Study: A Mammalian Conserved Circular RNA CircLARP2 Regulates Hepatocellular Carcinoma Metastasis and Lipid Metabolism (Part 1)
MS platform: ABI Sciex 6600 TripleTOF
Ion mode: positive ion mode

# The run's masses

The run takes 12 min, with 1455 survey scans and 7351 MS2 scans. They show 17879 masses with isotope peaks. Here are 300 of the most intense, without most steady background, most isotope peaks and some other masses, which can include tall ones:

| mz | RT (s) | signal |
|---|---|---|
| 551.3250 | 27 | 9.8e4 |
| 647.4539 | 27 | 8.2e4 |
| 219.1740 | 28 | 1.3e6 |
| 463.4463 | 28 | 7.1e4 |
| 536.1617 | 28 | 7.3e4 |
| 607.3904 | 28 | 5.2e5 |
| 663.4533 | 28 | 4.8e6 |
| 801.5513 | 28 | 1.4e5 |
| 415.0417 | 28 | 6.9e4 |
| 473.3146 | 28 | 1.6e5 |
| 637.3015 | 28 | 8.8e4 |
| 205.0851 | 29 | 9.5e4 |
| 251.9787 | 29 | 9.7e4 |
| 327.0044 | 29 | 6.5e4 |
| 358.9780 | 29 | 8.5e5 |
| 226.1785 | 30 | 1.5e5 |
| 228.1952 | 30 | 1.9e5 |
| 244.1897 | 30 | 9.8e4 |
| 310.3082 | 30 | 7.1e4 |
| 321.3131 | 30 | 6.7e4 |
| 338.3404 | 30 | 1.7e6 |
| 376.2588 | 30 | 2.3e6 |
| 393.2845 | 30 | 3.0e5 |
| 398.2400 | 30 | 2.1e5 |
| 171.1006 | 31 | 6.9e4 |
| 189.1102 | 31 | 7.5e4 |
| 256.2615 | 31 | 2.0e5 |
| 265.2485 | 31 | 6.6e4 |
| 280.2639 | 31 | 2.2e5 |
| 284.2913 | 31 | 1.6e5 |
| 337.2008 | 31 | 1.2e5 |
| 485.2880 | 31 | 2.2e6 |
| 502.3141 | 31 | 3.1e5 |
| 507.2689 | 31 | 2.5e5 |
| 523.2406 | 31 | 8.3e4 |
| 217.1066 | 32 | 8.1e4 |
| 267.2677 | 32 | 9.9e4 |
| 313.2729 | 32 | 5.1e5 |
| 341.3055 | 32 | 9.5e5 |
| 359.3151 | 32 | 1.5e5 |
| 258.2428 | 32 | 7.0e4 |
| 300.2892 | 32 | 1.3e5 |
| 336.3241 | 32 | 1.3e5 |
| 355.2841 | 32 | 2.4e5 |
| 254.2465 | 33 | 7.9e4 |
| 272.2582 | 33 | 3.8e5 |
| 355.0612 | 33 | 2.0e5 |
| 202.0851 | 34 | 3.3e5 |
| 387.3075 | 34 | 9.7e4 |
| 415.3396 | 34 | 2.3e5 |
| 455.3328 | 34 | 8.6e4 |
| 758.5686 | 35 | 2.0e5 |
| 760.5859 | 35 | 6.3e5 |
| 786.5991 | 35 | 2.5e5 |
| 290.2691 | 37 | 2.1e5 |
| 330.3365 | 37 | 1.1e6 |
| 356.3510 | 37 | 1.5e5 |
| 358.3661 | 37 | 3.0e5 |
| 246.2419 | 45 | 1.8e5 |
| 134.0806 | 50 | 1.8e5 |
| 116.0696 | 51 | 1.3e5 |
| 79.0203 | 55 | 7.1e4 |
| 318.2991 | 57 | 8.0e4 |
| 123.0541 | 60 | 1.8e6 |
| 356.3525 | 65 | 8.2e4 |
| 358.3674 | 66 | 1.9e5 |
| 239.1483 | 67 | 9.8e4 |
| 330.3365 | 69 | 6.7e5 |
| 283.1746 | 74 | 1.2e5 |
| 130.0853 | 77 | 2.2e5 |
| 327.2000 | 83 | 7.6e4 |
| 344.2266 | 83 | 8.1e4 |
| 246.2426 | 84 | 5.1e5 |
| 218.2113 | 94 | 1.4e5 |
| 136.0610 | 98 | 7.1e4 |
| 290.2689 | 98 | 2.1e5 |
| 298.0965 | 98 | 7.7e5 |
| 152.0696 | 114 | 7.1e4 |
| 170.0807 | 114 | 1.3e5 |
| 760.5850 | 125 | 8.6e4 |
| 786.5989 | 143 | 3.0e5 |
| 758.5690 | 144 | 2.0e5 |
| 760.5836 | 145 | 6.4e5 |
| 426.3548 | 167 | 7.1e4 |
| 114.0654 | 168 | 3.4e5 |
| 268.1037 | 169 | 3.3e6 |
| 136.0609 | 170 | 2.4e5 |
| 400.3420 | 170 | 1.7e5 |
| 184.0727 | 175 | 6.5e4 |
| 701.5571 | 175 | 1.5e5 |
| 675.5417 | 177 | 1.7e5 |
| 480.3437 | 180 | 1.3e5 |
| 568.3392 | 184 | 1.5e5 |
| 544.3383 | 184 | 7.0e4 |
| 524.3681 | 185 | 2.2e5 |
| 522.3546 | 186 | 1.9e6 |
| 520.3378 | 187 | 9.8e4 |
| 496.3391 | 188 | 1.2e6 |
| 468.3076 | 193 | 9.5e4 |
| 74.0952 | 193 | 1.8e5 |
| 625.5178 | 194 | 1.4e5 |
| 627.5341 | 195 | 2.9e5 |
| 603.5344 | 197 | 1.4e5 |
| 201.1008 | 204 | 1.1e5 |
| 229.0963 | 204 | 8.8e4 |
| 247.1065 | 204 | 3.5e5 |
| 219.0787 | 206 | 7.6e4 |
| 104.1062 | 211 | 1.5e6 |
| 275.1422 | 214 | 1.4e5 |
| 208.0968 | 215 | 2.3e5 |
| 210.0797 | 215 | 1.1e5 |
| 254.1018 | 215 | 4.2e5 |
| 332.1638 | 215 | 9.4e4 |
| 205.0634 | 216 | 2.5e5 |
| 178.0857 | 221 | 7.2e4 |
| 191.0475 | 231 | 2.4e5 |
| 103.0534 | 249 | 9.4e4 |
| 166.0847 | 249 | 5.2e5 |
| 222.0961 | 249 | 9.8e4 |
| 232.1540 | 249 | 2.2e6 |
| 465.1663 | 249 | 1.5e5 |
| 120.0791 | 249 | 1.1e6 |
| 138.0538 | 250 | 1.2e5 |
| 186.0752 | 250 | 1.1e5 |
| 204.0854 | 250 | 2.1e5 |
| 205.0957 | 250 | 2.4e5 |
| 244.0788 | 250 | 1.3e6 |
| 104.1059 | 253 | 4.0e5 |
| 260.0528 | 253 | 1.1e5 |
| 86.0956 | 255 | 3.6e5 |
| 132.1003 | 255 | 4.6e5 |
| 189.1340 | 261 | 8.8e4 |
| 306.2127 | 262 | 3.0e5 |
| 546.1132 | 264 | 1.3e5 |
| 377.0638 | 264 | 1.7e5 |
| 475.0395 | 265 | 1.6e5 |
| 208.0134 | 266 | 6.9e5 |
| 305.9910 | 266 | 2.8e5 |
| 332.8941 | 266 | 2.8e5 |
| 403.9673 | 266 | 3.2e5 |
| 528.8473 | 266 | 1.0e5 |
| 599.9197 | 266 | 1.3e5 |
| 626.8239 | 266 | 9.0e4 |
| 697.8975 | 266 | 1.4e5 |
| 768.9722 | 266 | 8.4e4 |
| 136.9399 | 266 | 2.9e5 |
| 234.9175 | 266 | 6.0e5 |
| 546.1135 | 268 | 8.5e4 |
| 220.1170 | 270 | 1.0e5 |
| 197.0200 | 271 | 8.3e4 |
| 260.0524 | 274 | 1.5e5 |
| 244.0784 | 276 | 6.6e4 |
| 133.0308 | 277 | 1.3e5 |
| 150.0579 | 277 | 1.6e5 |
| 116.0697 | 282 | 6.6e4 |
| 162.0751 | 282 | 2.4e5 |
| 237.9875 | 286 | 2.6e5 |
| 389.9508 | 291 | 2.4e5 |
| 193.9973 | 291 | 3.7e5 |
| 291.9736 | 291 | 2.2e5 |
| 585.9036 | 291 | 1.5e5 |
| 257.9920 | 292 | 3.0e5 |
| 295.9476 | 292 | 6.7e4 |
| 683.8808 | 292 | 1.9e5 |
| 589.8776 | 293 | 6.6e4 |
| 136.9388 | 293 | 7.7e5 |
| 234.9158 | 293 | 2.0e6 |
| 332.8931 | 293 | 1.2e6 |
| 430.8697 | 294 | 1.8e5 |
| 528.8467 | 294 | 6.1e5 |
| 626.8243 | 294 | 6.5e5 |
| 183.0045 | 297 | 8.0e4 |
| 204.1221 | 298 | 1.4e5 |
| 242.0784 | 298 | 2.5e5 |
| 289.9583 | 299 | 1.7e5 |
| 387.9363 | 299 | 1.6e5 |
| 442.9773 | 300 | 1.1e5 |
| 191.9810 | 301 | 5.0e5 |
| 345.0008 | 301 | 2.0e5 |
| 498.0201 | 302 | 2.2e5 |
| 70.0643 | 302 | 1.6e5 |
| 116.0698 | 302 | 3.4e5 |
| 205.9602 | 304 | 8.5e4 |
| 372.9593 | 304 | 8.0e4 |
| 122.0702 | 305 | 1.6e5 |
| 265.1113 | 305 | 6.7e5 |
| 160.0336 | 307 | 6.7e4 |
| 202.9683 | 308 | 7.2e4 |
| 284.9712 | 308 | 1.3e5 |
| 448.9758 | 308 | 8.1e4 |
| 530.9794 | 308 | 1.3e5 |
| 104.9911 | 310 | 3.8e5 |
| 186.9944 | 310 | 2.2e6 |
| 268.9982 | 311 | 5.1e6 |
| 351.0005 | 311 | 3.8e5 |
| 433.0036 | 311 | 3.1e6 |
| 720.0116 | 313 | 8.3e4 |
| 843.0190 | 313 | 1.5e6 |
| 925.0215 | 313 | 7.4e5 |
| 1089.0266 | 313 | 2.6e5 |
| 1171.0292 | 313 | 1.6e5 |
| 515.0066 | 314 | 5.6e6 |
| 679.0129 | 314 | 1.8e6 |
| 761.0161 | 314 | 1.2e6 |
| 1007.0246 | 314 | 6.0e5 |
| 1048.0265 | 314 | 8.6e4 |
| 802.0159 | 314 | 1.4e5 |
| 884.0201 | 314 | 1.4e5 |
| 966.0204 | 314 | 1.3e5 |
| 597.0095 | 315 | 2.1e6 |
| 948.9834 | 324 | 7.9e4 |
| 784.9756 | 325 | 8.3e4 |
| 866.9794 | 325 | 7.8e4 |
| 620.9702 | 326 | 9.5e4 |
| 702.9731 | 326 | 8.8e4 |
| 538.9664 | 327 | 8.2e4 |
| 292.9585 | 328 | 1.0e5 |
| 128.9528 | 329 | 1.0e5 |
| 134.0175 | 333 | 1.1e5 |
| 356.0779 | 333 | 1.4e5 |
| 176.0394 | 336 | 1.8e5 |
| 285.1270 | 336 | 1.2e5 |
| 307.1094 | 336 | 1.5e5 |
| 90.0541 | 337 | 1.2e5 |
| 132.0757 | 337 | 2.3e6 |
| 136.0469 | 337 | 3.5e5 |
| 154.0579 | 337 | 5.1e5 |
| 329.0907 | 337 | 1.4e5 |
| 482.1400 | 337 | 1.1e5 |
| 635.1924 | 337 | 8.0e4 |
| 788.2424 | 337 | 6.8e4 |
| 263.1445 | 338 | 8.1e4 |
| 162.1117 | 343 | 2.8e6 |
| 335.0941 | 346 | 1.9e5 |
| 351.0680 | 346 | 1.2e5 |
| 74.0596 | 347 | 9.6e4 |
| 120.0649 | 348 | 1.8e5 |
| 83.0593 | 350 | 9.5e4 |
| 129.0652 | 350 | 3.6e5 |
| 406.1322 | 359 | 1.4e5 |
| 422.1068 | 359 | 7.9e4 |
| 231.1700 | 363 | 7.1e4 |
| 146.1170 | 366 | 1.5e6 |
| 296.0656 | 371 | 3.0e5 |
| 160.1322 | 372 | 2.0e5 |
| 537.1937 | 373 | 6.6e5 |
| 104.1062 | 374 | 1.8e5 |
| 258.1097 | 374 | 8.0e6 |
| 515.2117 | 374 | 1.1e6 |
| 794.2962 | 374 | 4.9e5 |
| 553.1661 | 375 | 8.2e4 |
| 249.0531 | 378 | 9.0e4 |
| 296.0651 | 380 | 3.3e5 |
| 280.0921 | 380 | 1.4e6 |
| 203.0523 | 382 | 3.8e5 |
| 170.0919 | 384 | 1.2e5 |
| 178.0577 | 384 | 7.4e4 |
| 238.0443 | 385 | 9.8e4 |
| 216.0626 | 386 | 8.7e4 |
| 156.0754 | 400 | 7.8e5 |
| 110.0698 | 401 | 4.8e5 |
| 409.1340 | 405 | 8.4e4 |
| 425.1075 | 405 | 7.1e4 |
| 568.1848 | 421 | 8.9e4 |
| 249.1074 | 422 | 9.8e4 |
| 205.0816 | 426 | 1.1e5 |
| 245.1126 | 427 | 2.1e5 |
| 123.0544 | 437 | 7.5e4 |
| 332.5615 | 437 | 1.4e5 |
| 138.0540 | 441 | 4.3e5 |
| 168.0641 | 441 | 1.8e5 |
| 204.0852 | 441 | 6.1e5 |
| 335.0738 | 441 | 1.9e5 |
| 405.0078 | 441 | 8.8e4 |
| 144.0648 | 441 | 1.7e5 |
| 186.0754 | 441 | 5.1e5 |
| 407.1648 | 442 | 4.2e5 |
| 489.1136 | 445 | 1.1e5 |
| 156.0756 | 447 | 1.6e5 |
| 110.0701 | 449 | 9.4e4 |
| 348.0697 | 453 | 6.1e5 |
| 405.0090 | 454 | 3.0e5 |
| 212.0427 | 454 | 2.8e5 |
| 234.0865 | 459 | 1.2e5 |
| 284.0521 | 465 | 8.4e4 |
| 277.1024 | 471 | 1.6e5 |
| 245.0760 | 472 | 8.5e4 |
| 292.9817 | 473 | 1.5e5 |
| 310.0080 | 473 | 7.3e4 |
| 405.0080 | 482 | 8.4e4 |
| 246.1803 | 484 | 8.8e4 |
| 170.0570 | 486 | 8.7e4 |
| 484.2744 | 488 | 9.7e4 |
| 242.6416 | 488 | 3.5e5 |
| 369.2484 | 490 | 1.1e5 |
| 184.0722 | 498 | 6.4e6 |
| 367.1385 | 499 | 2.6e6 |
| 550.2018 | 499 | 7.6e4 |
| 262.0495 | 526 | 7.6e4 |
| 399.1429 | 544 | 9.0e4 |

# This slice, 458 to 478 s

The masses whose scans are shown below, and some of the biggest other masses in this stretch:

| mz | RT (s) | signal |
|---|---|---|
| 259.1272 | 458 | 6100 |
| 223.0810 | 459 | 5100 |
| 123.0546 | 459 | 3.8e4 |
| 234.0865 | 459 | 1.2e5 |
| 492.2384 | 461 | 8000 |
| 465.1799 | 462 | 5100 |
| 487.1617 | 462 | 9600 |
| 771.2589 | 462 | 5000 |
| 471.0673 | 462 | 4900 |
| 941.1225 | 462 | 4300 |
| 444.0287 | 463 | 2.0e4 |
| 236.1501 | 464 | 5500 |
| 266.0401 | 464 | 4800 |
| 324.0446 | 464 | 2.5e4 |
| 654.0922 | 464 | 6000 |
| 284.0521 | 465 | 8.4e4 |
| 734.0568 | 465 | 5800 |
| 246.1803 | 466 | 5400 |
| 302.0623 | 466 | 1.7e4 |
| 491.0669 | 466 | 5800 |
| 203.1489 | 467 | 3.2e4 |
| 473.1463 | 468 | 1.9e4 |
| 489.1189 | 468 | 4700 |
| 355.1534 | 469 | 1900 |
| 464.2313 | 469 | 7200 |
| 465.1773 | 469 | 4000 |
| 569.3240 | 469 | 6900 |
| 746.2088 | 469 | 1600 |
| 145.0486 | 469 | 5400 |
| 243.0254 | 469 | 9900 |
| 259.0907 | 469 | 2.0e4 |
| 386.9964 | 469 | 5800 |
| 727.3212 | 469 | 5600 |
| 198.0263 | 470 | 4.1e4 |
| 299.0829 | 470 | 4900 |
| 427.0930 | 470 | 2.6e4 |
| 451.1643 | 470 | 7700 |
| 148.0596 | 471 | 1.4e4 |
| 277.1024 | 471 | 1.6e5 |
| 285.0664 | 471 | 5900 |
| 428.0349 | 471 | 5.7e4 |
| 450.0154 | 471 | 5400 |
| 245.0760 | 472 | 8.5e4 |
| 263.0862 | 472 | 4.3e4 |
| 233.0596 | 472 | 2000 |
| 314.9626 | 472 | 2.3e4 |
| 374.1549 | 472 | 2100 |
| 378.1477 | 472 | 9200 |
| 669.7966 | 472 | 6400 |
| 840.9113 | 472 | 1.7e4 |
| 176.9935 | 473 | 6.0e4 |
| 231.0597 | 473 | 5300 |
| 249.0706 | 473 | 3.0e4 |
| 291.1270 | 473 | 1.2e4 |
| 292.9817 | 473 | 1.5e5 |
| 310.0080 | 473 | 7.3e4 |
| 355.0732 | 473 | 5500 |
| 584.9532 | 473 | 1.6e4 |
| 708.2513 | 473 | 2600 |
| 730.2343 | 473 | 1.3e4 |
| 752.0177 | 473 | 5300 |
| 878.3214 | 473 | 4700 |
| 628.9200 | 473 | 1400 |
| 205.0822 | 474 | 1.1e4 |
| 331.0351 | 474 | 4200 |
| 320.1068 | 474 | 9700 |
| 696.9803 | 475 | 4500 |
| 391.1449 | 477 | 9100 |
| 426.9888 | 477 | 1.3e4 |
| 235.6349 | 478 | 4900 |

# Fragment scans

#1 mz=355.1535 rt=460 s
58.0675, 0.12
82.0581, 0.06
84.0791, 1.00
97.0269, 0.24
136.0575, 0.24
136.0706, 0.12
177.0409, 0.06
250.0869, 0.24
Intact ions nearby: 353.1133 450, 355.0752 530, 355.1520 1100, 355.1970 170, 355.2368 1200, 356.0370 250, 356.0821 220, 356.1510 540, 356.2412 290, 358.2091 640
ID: Tentative composition C14H23N6O3S+. The spectrum may be mixed.

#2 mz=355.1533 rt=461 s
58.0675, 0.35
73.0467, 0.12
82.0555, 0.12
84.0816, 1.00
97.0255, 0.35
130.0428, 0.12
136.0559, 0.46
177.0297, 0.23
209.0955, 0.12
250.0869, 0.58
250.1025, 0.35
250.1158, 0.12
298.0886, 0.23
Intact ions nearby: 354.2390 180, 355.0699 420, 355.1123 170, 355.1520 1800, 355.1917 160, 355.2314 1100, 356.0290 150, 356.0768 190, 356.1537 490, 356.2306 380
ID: Tentative composition C14H23N6O3S+. The spectrum may be mixed.
Peaks: 250.1025 C12H16N3OS+ (C2H7N3O2 lost); 209.0955 C7H17N2O3S+ (C7H6N4 lost); 177.0297 C8H5N2O3+ (C6H18N4S lost); 130.0428 C4H8N3S+; 84.0816 C5H10N+
Ranked candidates for C14H23N6O3S [M]+: 0.32 S-Adenosylmethioninamine, C[S+](CCCN)CC1OC(n2cnc3c(N)ncnc32)C(O)C1O; 0.68 other

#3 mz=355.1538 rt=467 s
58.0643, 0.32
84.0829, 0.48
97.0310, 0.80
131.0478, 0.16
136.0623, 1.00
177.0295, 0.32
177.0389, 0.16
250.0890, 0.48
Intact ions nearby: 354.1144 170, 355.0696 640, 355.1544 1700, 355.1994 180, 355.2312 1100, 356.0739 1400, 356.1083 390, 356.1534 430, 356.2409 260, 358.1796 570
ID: Tentative composition C14H23N6O3S+. The spectrum may be mixed.
Peaks: 177.0389 C7H5N4O2+ (C7H18N2OS lost); 177.0295 C8H5N2O3+ (C6H18N4S lost); 136.0623 C5H6N5+; 58.0643 C3H8N+

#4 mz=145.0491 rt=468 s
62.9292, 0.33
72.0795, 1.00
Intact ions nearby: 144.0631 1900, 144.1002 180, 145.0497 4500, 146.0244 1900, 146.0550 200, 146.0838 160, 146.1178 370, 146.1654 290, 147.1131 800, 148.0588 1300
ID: Tentative composition C6H9O4+. A better scan would help confirm this. Some main peaks are unassigned, so the spectrum may be mixed.

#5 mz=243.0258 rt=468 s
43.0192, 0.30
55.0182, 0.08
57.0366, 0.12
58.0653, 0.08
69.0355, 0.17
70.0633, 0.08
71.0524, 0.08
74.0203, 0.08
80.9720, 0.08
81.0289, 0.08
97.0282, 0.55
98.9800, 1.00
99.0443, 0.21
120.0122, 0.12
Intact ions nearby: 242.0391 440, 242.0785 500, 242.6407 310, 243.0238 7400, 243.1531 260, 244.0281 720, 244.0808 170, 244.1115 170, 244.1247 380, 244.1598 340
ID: The ion is C6H12O8P+. Some main peaks are unassigned, so the spectrum may be mixed.

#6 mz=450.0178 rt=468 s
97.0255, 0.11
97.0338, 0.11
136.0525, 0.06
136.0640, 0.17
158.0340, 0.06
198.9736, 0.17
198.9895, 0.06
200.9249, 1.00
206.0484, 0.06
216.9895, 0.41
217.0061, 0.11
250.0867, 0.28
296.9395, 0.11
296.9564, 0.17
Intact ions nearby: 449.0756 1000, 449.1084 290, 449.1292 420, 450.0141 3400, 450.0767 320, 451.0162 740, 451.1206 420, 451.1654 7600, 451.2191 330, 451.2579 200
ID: Tentative composition C10H15N5NaO10P2+. A better scan would help confirm this.
Peaks: 198.9736 C2H4N2O7P+; 97.0255 C3H6NaO2+

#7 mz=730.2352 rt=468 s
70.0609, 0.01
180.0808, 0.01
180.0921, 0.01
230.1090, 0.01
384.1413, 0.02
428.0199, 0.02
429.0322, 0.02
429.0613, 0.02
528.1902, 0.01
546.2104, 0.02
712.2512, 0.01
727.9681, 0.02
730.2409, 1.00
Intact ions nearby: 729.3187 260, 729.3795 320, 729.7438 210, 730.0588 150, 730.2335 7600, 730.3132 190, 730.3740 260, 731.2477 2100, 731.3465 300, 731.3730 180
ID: Tentative composition C26H45NNaO21+. A better scan would help confirm this.
Peaks: 730.2409 precursor; 180.0808 C13H10N+
Ranked candidates for C26H45NO21 [M+Na]+: 0.05 CC(=O)NC1C(OC2C(CO)OC(OC3C(CO)OC(OC4C(CO)OC(O)C(O)C4O)C(O)C3O)C(O)C2O)OC(CO)C(O)C1O; 0.04 CC(=O)NC1C(OC2C(OCC3OC(O)C(O)C(OC4OC(CO)C(O)C(O)C4O)C3O)OC(CO)C(O)C2O)OC(CO)C(O)C1O; 0.03 Man3GlcNAc, CC(=O)NC1C(O)OC(CO)C(OC2OC(COC3OC(CO)C(O)C(O)C3O)C(O)C(OC3OC(CO)C(O)C(O)C3O)C2O)C1O; 0.03 beta-GalpNAc-(1->3)-Galp-(1->4)-Galp-(1->4)-Glcp, CC(=O)NC1C(OC2C(O)C(CO)OC(OC3C(CO)OC(OC4C(CO)OC(O)C(O)C4O)C(O)C3O)C2O)OC(CO)C(O)C1O; 0.85 other

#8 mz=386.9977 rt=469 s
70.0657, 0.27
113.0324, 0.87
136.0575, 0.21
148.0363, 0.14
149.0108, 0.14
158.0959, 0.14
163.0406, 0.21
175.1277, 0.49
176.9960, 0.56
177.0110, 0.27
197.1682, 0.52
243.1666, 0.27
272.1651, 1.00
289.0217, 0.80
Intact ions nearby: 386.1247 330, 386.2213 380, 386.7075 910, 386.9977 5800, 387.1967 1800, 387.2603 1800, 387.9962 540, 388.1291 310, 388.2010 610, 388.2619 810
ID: Tentative composition C9H13N2O11P2+. This ion alone may not settle the call.

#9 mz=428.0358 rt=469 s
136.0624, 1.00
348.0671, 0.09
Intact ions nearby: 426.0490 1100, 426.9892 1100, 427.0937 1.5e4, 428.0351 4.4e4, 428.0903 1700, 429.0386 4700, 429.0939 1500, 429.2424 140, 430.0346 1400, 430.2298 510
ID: Putatively Adenosine 5'-diphosphate (C10H15N5O10P2, [M+H]+): Nc1ncnc2c1ncn2C1OC(COP(=O)(O)OP(=O)(O)O)C(O)C1O Ambiguous: Adenosine 3',5'-diphosphate (Nc1ncnc2c1ncn2C1OC(COP(=O)(O)O)C(OP(=O)(O)O)C1O) fits too. Class: Nucleosides, nucleotides, and analogues > Purine nucleotides.
Peaks: 348.0671 C10H15N5O7P+ (HPO3 lost)

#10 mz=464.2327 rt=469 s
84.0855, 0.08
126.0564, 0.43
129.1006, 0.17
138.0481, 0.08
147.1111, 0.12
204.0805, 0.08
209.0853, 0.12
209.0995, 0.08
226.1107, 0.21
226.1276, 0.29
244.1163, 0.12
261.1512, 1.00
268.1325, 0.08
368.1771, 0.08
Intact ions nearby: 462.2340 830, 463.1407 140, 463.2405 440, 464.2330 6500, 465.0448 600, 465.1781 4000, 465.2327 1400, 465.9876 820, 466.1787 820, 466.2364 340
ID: Losses from the precursor: C8H13NO5 to 261.1512. Low-mass fragments fit 147.1111 C6H15N2O2+.

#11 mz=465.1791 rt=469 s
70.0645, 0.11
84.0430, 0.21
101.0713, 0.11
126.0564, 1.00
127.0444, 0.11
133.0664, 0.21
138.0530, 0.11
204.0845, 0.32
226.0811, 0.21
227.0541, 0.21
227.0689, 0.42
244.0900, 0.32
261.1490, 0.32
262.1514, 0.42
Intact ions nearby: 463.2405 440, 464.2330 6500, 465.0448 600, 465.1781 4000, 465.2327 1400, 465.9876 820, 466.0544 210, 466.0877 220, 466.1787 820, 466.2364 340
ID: Tentative composition C17H29N4O11+. A better scan would help confirm this.
Peaks: 227.0689 C14H11O3+; 226.0811 C9H12N3O4+; 101.0713 C4H9N2O+; 70.0645 C4H8N+

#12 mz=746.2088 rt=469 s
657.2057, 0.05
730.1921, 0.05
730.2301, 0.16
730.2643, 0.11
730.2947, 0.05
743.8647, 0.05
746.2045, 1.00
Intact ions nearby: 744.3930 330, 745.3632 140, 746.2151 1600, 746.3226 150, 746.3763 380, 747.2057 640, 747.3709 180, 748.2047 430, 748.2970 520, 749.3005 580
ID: Tentative composition C26H45KNO21+. This ion alone may not settle the call. The spectrum may be mixed.

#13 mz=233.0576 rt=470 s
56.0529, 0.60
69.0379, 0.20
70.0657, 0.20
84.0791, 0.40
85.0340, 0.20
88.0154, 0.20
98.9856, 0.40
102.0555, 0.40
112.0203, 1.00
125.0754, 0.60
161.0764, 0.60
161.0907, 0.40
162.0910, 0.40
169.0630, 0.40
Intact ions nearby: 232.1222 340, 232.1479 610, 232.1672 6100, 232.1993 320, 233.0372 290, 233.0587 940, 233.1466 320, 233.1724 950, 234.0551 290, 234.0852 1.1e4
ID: Low-mass fragments fit 161.0907 C6H13N2O3+, 102.0555 C4H8NO2+, 70.0657 C4H8N+. Commonly read as 70.0657 (proline immonium), though other structures fit. The spectrum may be mixed.

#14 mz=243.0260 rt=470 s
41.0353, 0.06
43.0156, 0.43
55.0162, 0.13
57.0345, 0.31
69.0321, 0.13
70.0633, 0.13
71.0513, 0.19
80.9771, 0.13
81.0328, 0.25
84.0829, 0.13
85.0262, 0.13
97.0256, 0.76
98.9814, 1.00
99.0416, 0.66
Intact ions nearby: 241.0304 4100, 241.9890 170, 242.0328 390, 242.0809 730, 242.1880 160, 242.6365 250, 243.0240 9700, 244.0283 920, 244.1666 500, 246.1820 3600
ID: C6H7ClF3N4O+ fits the precursor's mass; [M+H]+ of C6H6ClF3N4O. Structure not assigned.
Peaks: 99.0416 C3H6F3+ (C3HClN4O lost); 98.9814 C2H2ClF2+ (C4H5FN4O lost); 97.0256 C3H4F3+ (C3H3ClN4O lost); 85.0262 C2H4F3+ (C4H3ClN4O lost); 57.0345 C3H5O+ (C3H2ClF3N4 lost)

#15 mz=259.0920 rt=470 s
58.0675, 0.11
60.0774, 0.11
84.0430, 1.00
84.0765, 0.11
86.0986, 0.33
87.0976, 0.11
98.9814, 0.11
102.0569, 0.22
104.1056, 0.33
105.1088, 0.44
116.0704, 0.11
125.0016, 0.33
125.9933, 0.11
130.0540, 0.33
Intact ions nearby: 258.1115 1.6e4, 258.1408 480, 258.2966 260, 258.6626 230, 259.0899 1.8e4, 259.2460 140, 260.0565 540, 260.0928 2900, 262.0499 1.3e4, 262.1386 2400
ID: The ion is C10H15N2O6+. This ion alone may not settle the call.

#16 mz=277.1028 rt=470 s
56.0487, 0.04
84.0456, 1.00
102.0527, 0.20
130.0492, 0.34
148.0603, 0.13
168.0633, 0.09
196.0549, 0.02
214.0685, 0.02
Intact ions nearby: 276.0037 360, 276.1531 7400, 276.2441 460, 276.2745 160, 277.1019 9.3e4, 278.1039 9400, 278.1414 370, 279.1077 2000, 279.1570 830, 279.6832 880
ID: Likely .gamma.-Glutamyl-L-glutamic Acid, NC(CCC(=O)NC(CCC(=O)O)C(=O)O)C(=O)O (C10H16N2O7, [M+H]+). Likely class: Carboxylic acids and derivatives.
Peaks: 148.0603 C5H10NO4+ (*NC(CCC(=O)O)C(=O)O); 130.0492 C5H8NO3+ (*C(=O)CCC(N)C(=O)O); 84.0456 C4H6NO+ (C6H11NO6 lost); 56.0487 C3H6N+
Ranked candidates for C10H16N2O7 [M+H]+: 0.83 .gamma.-Glutamyl-L-glutamic Acid, NC(CCC(=O)NC(CCC(=O)O)C(=O)O)C(=O)O; 0.05 Glu-glu, NC(CCC(=O)O)C(=O)NC(CCC(=O)O)C(=O)O; 0.12 other

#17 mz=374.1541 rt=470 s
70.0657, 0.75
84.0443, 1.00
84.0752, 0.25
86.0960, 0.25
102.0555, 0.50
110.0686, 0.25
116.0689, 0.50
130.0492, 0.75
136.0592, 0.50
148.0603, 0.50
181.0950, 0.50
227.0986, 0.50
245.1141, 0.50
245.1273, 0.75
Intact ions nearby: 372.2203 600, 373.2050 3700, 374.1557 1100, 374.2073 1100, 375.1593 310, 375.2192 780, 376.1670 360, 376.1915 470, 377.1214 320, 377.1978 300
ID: [M+H]+ of C15H23N3O8; a weak lead is Pro-Glu-Glu, O=C(O)CCC(NC(=O)C(CCC(=O)O)NC(=O)C1CCCN1)C(=O)O or something close to it. A better scan would help confirm this. The spectrum may be mixed.
Peaks: 245.1273 C14H17N2O2+; 245.1141 C10H17N2O5+ (C5H7NO3 lost); 148.0603 C5H10NO4+; 136.0592 C4H10NO4+; 130.0492 C5H8NO3+; 116.0689 C5H10NO2+; 102.0555 C4H8NO2+; 86.0960 C5H12N+; 84.0443 C4H6NO+; 70.0657 C4H8N+

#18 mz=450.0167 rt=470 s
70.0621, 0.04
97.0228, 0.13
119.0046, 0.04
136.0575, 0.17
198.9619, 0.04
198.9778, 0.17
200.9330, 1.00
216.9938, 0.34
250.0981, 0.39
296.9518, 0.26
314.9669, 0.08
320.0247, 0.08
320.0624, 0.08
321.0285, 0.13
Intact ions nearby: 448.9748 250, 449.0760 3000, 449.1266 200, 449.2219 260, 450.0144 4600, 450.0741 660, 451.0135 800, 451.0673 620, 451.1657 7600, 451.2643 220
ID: Comes out with scan 9, and together they fit one molecule, C10H15N5O10P2, as [M+H]+ there and [M+Na]+ here. [M+Na]+ of C10H15N5O10P2; a weak lead is Adenosine 5'-diphosphate, Nc1ncnc2c1ncn2C1OC(COP(=O)(O)OP(=O)(O)O)C(O)C1O or something close to it. Likely class: Purine nucleotides.
Ranked candidates for C10H15N5O10P2 [M+Na]+: 0.42 Adenosine 5'-diphosphate, Nc1ncnc2c1ncn2C1OC(COP(=O)(O)OP(=O)(O)O)C(O)C1O; 0.04 Adenosine 3',5'-diphosphate, Nc1ncnc2c1ncn2C1OC(COP(=O)(O)O)C(OP(=O)(O)O)C1O; 0.54 other

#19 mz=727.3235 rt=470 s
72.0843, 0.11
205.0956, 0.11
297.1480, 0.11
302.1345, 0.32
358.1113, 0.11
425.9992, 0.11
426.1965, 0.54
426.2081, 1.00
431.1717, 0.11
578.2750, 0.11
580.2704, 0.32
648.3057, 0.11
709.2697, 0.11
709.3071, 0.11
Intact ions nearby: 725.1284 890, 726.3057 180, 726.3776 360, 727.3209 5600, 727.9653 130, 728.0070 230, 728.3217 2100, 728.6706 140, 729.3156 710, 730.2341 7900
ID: Unknown.

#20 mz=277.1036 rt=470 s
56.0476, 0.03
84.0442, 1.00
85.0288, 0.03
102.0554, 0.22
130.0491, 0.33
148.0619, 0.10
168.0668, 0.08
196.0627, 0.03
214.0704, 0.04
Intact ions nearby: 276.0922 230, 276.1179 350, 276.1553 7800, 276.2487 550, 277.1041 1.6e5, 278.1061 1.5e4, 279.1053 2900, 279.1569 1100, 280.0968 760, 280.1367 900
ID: Likely .gamma.-Glutamyl-L-glutamic Acid, NC(CCC(=O)NC(CCC(=O)O)C(=O)O)C(=O)O (C10H16N2O7, [M+H]+). Likely class: Carboxylic acids and derivatives.
Peaks: 130.0491 C5H8NO3+ (*C(=O)CCC(N)C(=O)O); 102.0554 C4H8NO2+ (*CCC(N)C(=O)O); 84.0442 C4H6NO+ (C6H11NO6 lost)
Ranked candidates for C10H16N2O7 [M+H]+: 0.83 .gamma.-Glutamyl-L-glutamic Acid, NC(CCC(=O)NC(CCC(=O)O)C(=O)O)C(=O)O; 0.05 Glu-glu, NC(CCC(=O)O)C(=O)NC(CCC(=O)O)C(=O)O; 0.12 other

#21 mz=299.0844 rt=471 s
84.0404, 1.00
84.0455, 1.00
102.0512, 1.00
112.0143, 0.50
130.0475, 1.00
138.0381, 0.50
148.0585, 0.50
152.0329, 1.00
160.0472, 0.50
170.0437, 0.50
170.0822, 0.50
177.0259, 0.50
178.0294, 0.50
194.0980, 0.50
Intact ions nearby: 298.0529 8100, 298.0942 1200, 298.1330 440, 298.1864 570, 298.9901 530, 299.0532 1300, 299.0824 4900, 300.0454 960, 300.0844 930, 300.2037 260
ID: Comes out with scan 16, and the two masses fit one molecule, C10H16N2O7, as [M+H]+ there and [M+Na]+ here. Likely .gamma.-Glutamyl-L-glutamic Acid, NC(CCC(=O)NC(CCC(=O)O)C(=O)O)C(=O)O (C10H16N2O7, [M+Na]+). Likely class: Carboxylic acids and derivatives. This ion alone may not settle the call.
Peaks: 177.0259 C6H6N2NaO3+ (C4H10O4 lost); 170.0822 C8H12NO3+ (C2H4NNaO4 lost); 170.0437 C7H8NO4+ (C3H8NNaO3 lost); 138.0381 C3H8NO5+ (C7H8NNaO2 lost); 130.0475 C3H9NNaO3+ (C7H7NO4 lost); 84.0455 C4H6NO+; 84.0404 C2H7NNaO+

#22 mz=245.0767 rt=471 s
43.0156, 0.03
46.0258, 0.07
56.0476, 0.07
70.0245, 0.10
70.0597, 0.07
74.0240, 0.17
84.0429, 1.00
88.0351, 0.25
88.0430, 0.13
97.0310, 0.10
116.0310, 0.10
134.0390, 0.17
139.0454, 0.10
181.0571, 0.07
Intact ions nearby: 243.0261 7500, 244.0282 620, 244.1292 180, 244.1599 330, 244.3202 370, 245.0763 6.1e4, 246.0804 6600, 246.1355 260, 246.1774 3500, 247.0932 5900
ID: Tentative composition C9H13N2O6+.
Peaks: 84.0429 C4H6NO+ (C5H7NO5 lost); 74.0240 C2H4NO2+ (C7H9NO4 lost)
Ranked candidates: 0.17 PyroGlu-Asp, O=C(O)CC(NC(=O)C1CCC(=O)N1)C(=O)O as [M+H]+; 0.04 Glutamylaspartate, NC(CCC(=O)NC(CC(=O)O)C(=O)O)C(=O)O as [M+H-H2O]+; 0.79 other

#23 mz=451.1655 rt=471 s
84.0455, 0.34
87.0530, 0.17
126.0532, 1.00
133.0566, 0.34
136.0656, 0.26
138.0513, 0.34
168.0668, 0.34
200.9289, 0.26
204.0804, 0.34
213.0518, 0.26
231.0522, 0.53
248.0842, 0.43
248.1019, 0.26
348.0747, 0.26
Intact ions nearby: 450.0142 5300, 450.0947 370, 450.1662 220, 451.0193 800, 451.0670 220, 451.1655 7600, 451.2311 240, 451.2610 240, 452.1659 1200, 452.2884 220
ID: Losses from the precursor: C8H13NO5 to 248.0842. Low-mass fragments fit 84.0455 C4H6NO+. Commonly read as 84.0455 (glutamate or glutamine fragment), though other structures fit.

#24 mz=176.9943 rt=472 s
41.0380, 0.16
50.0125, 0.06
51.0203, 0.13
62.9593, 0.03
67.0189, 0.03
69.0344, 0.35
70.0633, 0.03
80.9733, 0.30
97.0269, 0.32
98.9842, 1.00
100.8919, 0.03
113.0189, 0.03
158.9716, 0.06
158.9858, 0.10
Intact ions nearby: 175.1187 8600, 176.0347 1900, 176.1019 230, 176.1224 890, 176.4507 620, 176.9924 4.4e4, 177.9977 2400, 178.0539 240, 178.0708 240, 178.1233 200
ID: C5H6O5P+; most likely C5H5O5P as [M+H]+. No structure assigned.
Peaks: 97.0269 C5H5O2+ (HPO3 lost); 80.9733 H2O3P+ (C5H4O2 lost); 69.0344 C4H5O+ (CHO4P lost); 41.0380 C3H5+ (C2HO5P lost)
Ranked candidates for C5H5O5P [M+H]+: 0.16 O=P(O)(O)OCC#CC#CO (in silico); 0.84 other

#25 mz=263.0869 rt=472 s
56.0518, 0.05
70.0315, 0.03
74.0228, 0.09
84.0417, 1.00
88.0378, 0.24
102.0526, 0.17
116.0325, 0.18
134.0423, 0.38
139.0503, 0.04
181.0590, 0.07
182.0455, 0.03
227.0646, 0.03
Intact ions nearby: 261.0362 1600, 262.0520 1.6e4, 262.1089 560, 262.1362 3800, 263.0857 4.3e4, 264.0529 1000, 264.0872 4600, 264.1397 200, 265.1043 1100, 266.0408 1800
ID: The ion is C9H15N2O7+. A better scan would help confirm this.

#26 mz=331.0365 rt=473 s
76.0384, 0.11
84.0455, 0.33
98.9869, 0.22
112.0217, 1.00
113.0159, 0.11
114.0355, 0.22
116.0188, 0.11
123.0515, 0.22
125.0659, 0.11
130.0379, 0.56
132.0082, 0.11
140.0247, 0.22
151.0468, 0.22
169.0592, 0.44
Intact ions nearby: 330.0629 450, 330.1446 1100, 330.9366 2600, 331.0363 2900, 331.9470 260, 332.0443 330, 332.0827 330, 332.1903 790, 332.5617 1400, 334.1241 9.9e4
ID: Low-mass fragments fit 84.0455 C4H6NO+, 76.0384 C2H6NO2+. Commonly read as 84.0455 (glutamate or glutamine fragment), though other structures fit. The spectrum may be mixed.

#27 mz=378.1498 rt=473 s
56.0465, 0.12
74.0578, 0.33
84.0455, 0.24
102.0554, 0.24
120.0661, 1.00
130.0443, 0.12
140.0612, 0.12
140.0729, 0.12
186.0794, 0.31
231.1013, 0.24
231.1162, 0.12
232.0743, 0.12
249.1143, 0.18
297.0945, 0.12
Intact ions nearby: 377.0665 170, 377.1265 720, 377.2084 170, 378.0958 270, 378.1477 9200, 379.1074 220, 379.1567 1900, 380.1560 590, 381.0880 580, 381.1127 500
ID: C14H24N3O9+; most likely C14H23N3O9 as [M+H]+. No structure assigned. Likely class: Carboxylic acids and derivatives.
Peaks: 120.0661 C4H10NO3+; 102.0554 C4H8NO2+; 84.0455 C4H6NO+
Ranked candidates for C14H23N3O9 [M+H]+: 0.28 CC(O)C(NC(=O)CCC(NC(=O)CCC(N)C(=O)O)C(=O)O)C(=O)O; 0.72 other

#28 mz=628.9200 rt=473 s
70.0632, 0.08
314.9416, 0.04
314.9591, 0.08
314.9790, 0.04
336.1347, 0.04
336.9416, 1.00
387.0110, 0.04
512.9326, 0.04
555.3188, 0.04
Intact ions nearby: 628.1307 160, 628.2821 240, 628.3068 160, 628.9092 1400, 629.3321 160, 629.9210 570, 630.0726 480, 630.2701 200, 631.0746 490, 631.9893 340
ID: Likely inorganic or metal-containing ion.

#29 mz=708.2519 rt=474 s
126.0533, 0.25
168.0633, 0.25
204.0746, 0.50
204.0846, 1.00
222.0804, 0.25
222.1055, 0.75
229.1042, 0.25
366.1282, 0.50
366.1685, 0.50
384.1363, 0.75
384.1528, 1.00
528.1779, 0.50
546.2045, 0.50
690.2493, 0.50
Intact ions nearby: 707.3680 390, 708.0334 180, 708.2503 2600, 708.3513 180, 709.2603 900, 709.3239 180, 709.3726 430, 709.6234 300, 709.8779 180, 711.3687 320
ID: Likely Glycan LNT, CC(=O)NC1C(OC2C(O)C(CO)OC(OC3C(CO)OC(O)C(O)C3O)C2O)OC(CO)C(O)C1OC1OC(CO)C(O)C(O)C1O or a close isomer (C26H45NO21, [M+H]+). Likely class: Organooxygen compounds. A better scan would help confirm this.
Peaks: 690.2493 C26H44NO20+ (H2O lost); 546.2045 C20H36NO16+ (C6H10O5 lost); 528.1779 C16H34NO18+ (C10H12O3 lost); 384.1528 C14H26NO11+; 366.1685 C22H24NO4+; 204.0846 C8H14NO5+; 126.0533 C6H8NO2+

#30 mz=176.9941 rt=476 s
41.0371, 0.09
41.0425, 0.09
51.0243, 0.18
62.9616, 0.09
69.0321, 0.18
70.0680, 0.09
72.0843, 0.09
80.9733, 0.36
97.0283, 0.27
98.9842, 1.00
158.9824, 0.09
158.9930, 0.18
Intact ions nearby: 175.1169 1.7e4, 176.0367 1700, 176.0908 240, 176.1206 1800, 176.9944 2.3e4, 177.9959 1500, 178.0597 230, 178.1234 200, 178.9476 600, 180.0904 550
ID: C5H6O5P+; most likely C5H5O5P as [M+H]+. No structure assigned.

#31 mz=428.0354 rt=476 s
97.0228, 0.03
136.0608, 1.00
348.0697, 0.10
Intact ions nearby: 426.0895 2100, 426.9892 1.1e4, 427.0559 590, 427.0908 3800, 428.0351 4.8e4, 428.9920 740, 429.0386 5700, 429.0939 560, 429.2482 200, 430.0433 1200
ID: [M+H]+ of C10H15N5O10P2; a weak lead is Adenosine 5'-diphosphate, Nc1ncnc2c1ncn2C1OC(COP(=O)(O)OP(=O)(O)O)C(O)C1O or something close to it. Likely class: Purine nucleotides.
Peaks: 348.0697 C10H15N5O7P+ (HPO3 lost)
Ranked candidates for C10H15N5O10P2 [M+H]+: 0.49 Adenosine 5'-diphosphate, Nc1ncnc2c1ncn2C1OC(COP(=O)(O)OP(=O)(O)O)C(O)C1O; 0.04 Adenosine 3',5'-diphosphate, Nc1ncnc2c1ncn2C1OC(COP(=O)(O)O)C(OP(=O)(O)O)C1O; 0.47 other

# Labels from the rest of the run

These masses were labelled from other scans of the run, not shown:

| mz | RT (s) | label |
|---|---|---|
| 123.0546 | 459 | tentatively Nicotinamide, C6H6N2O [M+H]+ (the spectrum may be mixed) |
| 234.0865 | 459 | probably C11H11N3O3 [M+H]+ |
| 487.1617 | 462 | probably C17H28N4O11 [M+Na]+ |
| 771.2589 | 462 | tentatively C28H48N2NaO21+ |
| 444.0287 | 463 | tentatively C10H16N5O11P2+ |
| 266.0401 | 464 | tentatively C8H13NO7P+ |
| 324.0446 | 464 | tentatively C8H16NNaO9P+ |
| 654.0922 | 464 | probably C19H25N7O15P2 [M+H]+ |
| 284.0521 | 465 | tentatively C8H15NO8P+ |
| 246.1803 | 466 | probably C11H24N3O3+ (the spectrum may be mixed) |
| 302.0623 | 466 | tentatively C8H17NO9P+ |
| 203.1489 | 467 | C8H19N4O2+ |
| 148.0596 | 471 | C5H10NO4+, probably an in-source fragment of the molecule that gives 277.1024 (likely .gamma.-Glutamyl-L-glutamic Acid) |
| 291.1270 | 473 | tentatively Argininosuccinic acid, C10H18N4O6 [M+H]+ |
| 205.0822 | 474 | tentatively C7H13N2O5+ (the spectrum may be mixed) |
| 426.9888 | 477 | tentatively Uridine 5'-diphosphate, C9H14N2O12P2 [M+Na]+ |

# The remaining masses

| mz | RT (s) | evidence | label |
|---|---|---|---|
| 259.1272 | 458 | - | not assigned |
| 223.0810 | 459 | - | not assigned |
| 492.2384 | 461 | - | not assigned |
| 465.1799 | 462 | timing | probably [M+H]+ of the molecule that gives 487.1617 (C17H28N4O11) |
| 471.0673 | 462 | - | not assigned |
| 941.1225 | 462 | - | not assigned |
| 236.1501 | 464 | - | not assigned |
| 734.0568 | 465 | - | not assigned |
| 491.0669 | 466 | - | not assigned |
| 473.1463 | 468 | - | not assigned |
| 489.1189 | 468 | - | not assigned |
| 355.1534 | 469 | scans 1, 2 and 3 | tentatively C14H23N6O3S+ (the spectrum may be mixed) |
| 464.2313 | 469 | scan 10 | not assigned |
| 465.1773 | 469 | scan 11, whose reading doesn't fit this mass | not assigned |
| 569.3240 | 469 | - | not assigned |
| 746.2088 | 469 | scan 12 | tentatively C26H45KNO21+ (the spectrum may be mixed) |
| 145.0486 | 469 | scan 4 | tentatively C6H9O4+ (the spectrum may be mixed) |
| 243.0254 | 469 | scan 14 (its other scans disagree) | probably C6H6ClF3N4O [M+H]+ |
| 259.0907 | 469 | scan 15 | probably C10H15N2O6+ |
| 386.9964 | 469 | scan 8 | tentatively C9H13N2O11P2+ |
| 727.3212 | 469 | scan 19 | not assigned |
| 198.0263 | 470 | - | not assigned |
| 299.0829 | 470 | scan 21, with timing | probably [M+Na]+ of the molecule that gives 277.1024 (likely .gamma.-Glutamyl-L-glutamic Acid) |
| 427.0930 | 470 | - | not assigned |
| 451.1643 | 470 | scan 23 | not assigned |
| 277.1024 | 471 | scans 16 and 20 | likely .gamma.-Glutamyl-L-glutamic Acid, C10H16N2O7 [M+H]+ |
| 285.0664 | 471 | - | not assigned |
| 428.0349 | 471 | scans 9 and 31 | putatively Adenosine 5'-diphosphate or an isomer, C10H15N5O10P2 [M+H]+ |
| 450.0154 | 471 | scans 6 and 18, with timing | probably [M+Na]+ of the molecule that gives 428.0349 (putatively Adenosine 5'-diphosphate or an isomer) |
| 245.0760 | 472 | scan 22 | tentatively C9H13N2O6+ |
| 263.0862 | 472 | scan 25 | probably C9H15N2O7+ |
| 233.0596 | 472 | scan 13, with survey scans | probably an isotope peak of 231.0597 |
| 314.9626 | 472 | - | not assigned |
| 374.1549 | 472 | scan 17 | tentatively Pro-Glu-Glu or an isomer, C15H23N3O8 [M+H]+ (the spectrum may be mixed) |
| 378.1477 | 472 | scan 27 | probably C14H23N3O9 [M+H]+ |
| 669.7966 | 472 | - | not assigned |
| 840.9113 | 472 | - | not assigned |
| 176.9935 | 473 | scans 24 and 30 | probably C5H5O5P [M+H]+ |
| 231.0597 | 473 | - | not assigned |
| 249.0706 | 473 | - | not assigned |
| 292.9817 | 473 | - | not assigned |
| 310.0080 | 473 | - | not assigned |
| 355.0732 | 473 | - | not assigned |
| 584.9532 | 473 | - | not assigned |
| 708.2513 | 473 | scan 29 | likely Glycan LNT or an isomer, C26H45NO21 [M+H]+ |
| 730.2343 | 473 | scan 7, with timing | probably [M+Na]+ of the molecule that gives 708.2513 (likely Glycan LNT or an isomer) |
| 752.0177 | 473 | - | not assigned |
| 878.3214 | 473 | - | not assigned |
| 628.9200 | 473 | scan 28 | probably an inorganic or metal-containing ion |
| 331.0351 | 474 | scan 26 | not assigned |
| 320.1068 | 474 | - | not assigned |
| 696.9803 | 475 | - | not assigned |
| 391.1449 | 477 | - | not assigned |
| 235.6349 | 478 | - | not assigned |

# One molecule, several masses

- At 462 s, 2 masses probably come from one molecule, C17H28N4O11: 487.1617 [M+Na]+ and 465.1799 [M+H]+.
- At 471 s, 3 masses probably come from one molecule, likely .gamma.-Glutamyl-L-glutamic Acid (C10H16N2O7): 277.1024 [M+H]+, 299.0829 [M+Na]+ and 148.0596 fragment.
- At 471 s, 2 masses probably come from one molecule, putatively Adenosine 5'-diphosphate or an isomer (C10H15N5O10P2): 428.0349 [M+H]+ and 450.0154 [M+Na]+.
- At 473 s, 2 masses probably come from one molecule, likely Glycan LNT or an isomer (C26H45NO21): 708.2513 [M+H]+ and 730.2343 [M+Na]+.